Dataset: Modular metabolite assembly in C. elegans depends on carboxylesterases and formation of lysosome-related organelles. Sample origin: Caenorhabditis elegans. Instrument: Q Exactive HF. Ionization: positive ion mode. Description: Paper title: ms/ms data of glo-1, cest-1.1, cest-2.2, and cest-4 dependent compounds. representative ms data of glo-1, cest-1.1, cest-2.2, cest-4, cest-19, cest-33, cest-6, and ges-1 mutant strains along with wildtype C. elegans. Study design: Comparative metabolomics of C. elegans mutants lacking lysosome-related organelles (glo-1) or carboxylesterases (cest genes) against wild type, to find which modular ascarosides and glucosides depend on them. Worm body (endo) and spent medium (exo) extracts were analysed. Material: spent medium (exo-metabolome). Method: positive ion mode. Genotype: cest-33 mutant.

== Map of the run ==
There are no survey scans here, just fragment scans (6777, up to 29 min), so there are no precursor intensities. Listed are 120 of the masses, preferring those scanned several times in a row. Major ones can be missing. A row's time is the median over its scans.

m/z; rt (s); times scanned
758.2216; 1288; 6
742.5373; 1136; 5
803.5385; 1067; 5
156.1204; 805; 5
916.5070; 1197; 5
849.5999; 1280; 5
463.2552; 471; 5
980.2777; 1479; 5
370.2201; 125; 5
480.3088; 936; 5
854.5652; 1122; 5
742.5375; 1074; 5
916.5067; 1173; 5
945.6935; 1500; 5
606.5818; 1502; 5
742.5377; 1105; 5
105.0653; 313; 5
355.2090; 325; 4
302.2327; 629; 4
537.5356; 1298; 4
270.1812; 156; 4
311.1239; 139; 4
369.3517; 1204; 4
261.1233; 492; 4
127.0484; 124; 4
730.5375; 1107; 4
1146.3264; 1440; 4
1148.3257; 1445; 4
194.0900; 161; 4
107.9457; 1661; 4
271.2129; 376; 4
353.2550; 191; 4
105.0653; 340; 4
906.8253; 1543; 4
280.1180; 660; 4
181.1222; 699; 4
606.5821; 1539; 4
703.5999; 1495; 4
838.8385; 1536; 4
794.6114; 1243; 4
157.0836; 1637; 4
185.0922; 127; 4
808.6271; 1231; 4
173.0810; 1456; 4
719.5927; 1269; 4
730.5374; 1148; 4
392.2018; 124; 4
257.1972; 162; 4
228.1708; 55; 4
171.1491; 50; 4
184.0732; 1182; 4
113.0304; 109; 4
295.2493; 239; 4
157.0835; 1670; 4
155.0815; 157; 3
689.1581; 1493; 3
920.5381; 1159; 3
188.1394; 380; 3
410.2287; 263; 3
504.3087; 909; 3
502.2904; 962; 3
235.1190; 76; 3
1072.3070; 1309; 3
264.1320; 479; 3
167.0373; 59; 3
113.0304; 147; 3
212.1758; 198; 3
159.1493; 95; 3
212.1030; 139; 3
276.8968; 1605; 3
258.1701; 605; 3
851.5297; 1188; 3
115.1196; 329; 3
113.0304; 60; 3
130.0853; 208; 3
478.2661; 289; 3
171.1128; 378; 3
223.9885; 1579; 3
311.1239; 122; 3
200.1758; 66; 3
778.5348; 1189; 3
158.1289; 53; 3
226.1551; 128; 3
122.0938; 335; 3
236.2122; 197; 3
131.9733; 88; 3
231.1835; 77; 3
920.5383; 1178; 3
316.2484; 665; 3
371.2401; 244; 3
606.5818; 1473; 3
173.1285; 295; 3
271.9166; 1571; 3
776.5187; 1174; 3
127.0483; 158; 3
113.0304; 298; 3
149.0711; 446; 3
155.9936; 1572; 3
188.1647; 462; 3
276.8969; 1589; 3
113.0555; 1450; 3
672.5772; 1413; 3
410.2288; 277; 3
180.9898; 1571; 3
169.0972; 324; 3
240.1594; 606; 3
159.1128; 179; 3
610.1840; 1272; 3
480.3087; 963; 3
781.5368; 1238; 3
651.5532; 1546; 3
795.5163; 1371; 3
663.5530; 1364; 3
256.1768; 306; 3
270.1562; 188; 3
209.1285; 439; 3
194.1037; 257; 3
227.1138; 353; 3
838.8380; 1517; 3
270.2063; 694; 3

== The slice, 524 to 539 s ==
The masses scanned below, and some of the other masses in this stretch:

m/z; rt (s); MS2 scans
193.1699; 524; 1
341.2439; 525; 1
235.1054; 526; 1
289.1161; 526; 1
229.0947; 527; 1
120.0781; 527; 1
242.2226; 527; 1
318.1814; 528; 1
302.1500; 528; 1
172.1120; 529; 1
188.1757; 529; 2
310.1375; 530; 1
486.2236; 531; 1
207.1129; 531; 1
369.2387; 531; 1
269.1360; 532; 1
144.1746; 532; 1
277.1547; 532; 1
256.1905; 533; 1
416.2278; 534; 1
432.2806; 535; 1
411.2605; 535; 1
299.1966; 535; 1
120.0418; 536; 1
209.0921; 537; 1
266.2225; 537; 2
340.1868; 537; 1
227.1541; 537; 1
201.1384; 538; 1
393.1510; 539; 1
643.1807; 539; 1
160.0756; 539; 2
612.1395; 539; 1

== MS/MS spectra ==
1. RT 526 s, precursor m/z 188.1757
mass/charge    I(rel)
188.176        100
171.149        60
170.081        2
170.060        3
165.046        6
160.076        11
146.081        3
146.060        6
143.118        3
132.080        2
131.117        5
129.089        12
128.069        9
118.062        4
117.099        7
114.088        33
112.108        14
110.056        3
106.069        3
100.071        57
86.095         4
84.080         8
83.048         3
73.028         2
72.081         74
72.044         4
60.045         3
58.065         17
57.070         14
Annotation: Best ion formula, uncertain: C9H22N3O+. Another ion of the same compound would help confirm this.
Annotated peaks:
- 57.070: C4H9+
- 58.065: C3H8N+
- 60.045: C2H6NO+
- 72.044: C3H6NO+
- 72.081: C4H10N+
- 83.048: C5H7O+
- 84.080: C5H10N+
- 86.095: C5H12N+
- 131.117: C6H15N2O+ loss of C3H7N
- 171.149: C9H19N2O+ loss of NH3
- 188.176: precursor

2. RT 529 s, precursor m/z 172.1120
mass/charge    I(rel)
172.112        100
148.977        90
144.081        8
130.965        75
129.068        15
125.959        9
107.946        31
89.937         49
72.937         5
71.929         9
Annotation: Likely inorganic or metal-containing ion.

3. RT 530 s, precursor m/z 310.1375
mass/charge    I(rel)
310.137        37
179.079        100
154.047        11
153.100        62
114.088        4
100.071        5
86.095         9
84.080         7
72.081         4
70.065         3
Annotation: Best ion formula, uncertain: C12H21N3NaO5+.
Annotated peaks:
- 72.081: C4H10N+
- 84.080: C5H10N+
- 86.095: C5H12N+
- 153.100: C6H14N2NaO+
- 154.047: C5H9NNaO3+
- 179.079: C7H12N2NaO2+
- 310.137: precursor

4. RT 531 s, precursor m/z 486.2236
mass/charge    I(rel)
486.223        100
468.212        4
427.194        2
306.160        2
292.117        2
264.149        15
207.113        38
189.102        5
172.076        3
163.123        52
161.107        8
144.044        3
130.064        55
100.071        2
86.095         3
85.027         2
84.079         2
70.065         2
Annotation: Ion C25H32N3O7+, likely [M+H]+ of C25H31N3O7; structure open.
Annotated peaks:
- 84.079: C5H10N+
- 130.064: C9H8N+
- 144.044: C9H6NO+
- 161.107: C10H13N2+
- 163.123: C10H15N2+
- 172.076: C11H10NO+
- 189.102: C11H13N2O+
- 207.113: C11H15N2O2+
- 264.149: C17H18N3+
- 292.117: C15H18NO5+
- 468.212: C25H30N3O6+ loss of H2O
- 486.223: precursor

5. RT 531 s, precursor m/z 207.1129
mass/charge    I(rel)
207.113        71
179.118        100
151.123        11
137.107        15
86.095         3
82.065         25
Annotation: Ion formula C11H15N2O2+; adduct and structure open.
Annotated peaks:
- 82.065: C5H8N+
- 137.107: C8H13N2+ loss of C3H2O2
- 151.123: C9H15N2+ loss of C2O2
- 179.118: C10H15N2O+ loss of CO
- 207.113: precursor
Ranked candidates for C11H16N2O3 [M+H-H2O]+:
- O=C(O)C1CCCN1C(=O)C1=NCCCC1 (in silico) (0.13)
- not listed (0.87)

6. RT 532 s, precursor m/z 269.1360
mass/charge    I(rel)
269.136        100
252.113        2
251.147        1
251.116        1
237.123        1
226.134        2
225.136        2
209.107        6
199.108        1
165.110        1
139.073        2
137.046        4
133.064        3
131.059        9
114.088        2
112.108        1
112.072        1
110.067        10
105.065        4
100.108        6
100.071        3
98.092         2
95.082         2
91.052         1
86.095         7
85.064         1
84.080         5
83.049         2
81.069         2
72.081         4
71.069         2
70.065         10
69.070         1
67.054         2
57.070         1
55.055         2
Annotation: Small ions: 133.064 C9H9O+, 131.059 C8H7N2+, 105.065 C3H9N2O2+, 83.049 C5H7O+, 81.069 C6H9+, 72.081 C4H10N+, 70.065 C4H8N+, 69.070 C5H9+, 67.054 C5H7+. Possible markers: 70.065 (proline immonium). No formula scored well. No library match.

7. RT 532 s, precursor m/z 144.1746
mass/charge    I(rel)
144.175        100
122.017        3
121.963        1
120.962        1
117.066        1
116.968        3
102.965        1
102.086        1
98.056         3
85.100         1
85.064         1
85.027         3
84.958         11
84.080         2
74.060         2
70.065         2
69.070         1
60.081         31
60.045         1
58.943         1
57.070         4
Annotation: Ion formula C9H22N+; adduct and structure open. Likely class: Organonitrogen compounds.
Annotated peaks:
- 57.070: C4H9+ loss of C5H13N
- 60.081: C3H10N+ loss of C6H12
- 144.175: precursor

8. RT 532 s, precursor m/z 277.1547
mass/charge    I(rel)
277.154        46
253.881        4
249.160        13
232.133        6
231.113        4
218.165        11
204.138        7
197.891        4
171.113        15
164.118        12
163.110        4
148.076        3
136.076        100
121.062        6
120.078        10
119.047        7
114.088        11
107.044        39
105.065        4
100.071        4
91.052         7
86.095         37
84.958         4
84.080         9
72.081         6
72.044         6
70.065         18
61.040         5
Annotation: [M+H]+ of C15H20N2O3: Cyclo(Tyr-Leu), CC(C)CC1NC(=O)C(Cc2ccc(O)cc2)NC1=O, or an isomer much like it. Likely class: Carboxylic acids and derivatives.
Annotated peaks:
- 70.065: C4H8N+
- 72.044: C3H6NO+
- 72.081: C4H10N+
- 84.080: C5H10N+
- 86.095: C5H12N+
- 107.044: C2H7N2O3+
- 136.076: C8H10NO+
- 164.118: C11H16O+•
- 171.113: C8H15N2O2+
- 204.138: C13H18NO+ loss of C2H3NO2
- 231.113: C13H15N2O2+ loss of C2H6O
- 232.133: C14H18NO2+ loss of CH3NO
- 249.160: C14H21N2O2+ loss of CO
- 277.154: precursor
Ranked candidates for C15H20N2O3 [M+H]+:
- Cyclo(Tyr-Leu), CC(C)CC1NC(=O)C(Cc2ccc(O)cc2)NC1=O (0.45)
- not listed (0.55)

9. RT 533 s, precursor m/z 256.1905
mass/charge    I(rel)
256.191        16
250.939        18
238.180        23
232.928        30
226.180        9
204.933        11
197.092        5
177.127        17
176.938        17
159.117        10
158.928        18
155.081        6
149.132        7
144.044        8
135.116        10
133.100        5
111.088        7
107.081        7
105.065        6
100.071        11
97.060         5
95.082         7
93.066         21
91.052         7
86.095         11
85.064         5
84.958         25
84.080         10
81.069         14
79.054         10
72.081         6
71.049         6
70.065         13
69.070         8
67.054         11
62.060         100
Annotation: Ion C14H26NO3+, likely [M+H]+ of C14H25NO3; structure open.
Annotated peaks:
- 62.060: C2H8NO+
- 67.054: C5H7+
- 69.070: C5H9+
- 70.065: C4H8N+
- 71.049: C4H7O+
- 72.081: C4H10N+
- 79.054: C6H7+
- 81.069: C6H9+
- 84.080: C5H10N+
- 85.064: C5H9O+
- 86.095: C5H12N+
- 133.100: C10H13+
- 135.116: C10H15+
- 149.132: C11H17+
- 159.117: C12H15+
- 177.127: C12H17O+
- 226.180: C13H24NO2+ loss of CH2O
- 238.180: C14H24NO2+ loss of H2O
- 256.191: precursor

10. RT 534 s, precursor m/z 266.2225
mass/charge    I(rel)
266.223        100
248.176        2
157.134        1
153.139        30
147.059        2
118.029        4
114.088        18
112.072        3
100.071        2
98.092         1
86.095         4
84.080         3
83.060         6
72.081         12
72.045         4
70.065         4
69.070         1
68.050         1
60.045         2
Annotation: Small ions: 83.060 C4H7N2+, 72.081 C4H10N+, 72.045 C3H6NO+, 70.065 C4H8N+. No formula scored well. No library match.

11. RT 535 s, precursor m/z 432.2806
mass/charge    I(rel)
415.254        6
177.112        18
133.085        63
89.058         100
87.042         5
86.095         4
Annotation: Ion formula C18H42NO10+; adduct and structure open.

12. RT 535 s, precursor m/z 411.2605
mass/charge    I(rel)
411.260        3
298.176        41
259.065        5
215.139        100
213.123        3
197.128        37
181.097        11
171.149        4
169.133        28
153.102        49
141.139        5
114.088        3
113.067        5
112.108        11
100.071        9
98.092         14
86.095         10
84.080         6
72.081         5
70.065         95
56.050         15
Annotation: Ion C20H35N4O5+, likely [M+H]+ of C20H34N4O5; structure open.
Annotated peaks:
- 56.050: C3H6N+
- 70.065: C4H8N+
- 72.081: C4H10N+
- 84.080: C5H10N+
- 86.095: C5H12N+
- 141.139: C8H17N2+
- 153.102: C8H13N2O+
- 169.133: C9H17N2O+
- 181.097: C9H13N2O2+
- 197.128: C10H17N2O2+
- 215.139: C10H19N2O3+
- 298.176: C16H26O5+•
- 411.260: precursor

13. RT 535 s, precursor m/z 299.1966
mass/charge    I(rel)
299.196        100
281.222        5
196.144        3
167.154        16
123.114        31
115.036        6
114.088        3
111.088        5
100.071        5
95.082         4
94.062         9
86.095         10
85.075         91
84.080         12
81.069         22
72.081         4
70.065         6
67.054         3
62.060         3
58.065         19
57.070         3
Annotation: Best ion formula, uncertain: C15H27N2O4+. Another ion of the same compound would help confirm this.
Annotated peaks:
- 58.065: C3H8N+
- 70.065: C4H8N+
- 72.081: C4H10N+
- 81.069: C6H9+
- 84.080: C5H10N+
- 85.075: C4H9N2+
- 86.095: C5H12N+
- 167.154: C10H19N2+
- 299.196: precursor

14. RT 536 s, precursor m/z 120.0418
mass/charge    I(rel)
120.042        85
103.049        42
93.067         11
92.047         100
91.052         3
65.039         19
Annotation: Best ion formula, uncertain: C5H7NNaO+.
Annotated peaks:
- 65.039: C5H5+ loss of H2NNaO
- 92.047: C4H7NNa+ loss of CO
- 120.042: precursor

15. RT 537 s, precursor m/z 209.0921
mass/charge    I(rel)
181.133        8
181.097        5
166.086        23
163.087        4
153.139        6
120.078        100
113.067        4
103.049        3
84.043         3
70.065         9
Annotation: Ion formula C10H13N2O3+; adduct and structure open.

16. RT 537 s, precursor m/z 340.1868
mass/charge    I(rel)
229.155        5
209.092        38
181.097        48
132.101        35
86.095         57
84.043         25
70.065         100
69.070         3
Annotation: Tentatively CCC(C)C(NC(=O)C1CCC(=O)N1)C(=O)N1CCCC1C(=O)O or a related isomer (C16H25N3O5, [M+H]+).
Annotated peaks:
- 70.065: C4H8N+
- 84.043: C4H6NO+
- 86.095: C5H12N+
- 132.101: C6H14NO2+
- 181.097: C9H13N2O2+
- 209.092: C10H13N2O3+
- 229.155: C11H21N2O3+
Ranked candidates for C16H25N3O5 [M+H]+:
- CCC(C)C(NC(=O)C1CCC(=O)N1)C(=O)N1CCCC1C(=O)O (0.06)
- CC(C)CC(NC(=O)C1CCCN1C(=O)C1CCC(=O)N1)C(=O)O (in silico) (0.03)
- CCC(C)C(NC(=O)C1CCCN1C(=O)C1CCC(=O)N1)C(=O)O (in silico) (0.03)
- not listed (0.88)

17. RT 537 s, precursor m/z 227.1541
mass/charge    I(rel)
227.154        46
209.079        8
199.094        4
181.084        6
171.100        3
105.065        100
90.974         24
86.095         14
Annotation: Best ion formula, uncertain: C15H19N2+. This spectrum alone may not be enough to confirm it. Much of the strong signal is not assigned to this ion.

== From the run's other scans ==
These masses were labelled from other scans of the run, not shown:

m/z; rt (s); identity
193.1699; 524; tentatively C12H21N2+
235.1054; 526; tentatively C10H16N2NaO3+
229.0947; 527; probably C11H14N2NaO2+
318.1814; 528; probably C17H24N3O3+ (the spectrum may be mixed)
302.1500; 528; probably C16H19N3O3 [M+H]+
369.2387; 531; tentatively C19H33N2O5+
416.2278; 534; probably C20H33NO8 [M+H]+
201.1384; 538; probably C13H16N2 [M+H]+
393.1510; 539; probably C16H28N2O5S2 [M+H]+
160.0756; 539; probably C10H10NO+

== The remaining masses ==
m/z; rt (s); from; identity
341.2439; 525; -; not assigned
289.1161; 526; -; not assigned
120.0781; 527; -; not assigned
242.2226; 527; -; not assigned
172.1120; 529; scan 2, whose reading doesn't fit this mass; not assigned
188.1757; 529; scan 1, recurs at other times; tentatively C9H22N3O+ (perhaps background, or a peak's tail)
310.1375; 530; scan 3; tentatively C12H21N3NaO5+
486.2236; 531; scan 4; probably C25H31N3O7 [M+H]+
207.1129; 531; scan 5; C11H15N2O2+
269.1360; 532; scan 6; not assigned
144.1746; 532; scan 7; C9H22N+
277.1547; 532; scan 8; Cyclo(Tyr-Leu) or an isomer, C15H20N2O3 [M+H]+
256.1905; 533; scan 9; probably C14H25NO3 [M+H]+
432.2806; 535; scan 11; probably C18H42NO10+
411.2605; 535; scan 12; probably C20H34N4O5 [M+H]+
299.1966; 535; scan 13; tentatively C15H27N2O4+
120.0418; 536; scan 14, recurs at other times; tentatively C5H7NNaO+ (perhaps background, or a peak's tail)
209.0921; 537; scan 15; probably C10H13N2O3+
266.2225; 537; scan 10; not assigned
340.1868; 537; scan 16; tentatively CCC(C)C(NC(=O)C1CCC(=O)N1)C(=O)N1CCCC1C(=O)O or an isomer, C16H25N3O5 [M+H]+
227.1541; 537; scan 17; tentatively C15H19N2+ (the spectrum may be mixed)
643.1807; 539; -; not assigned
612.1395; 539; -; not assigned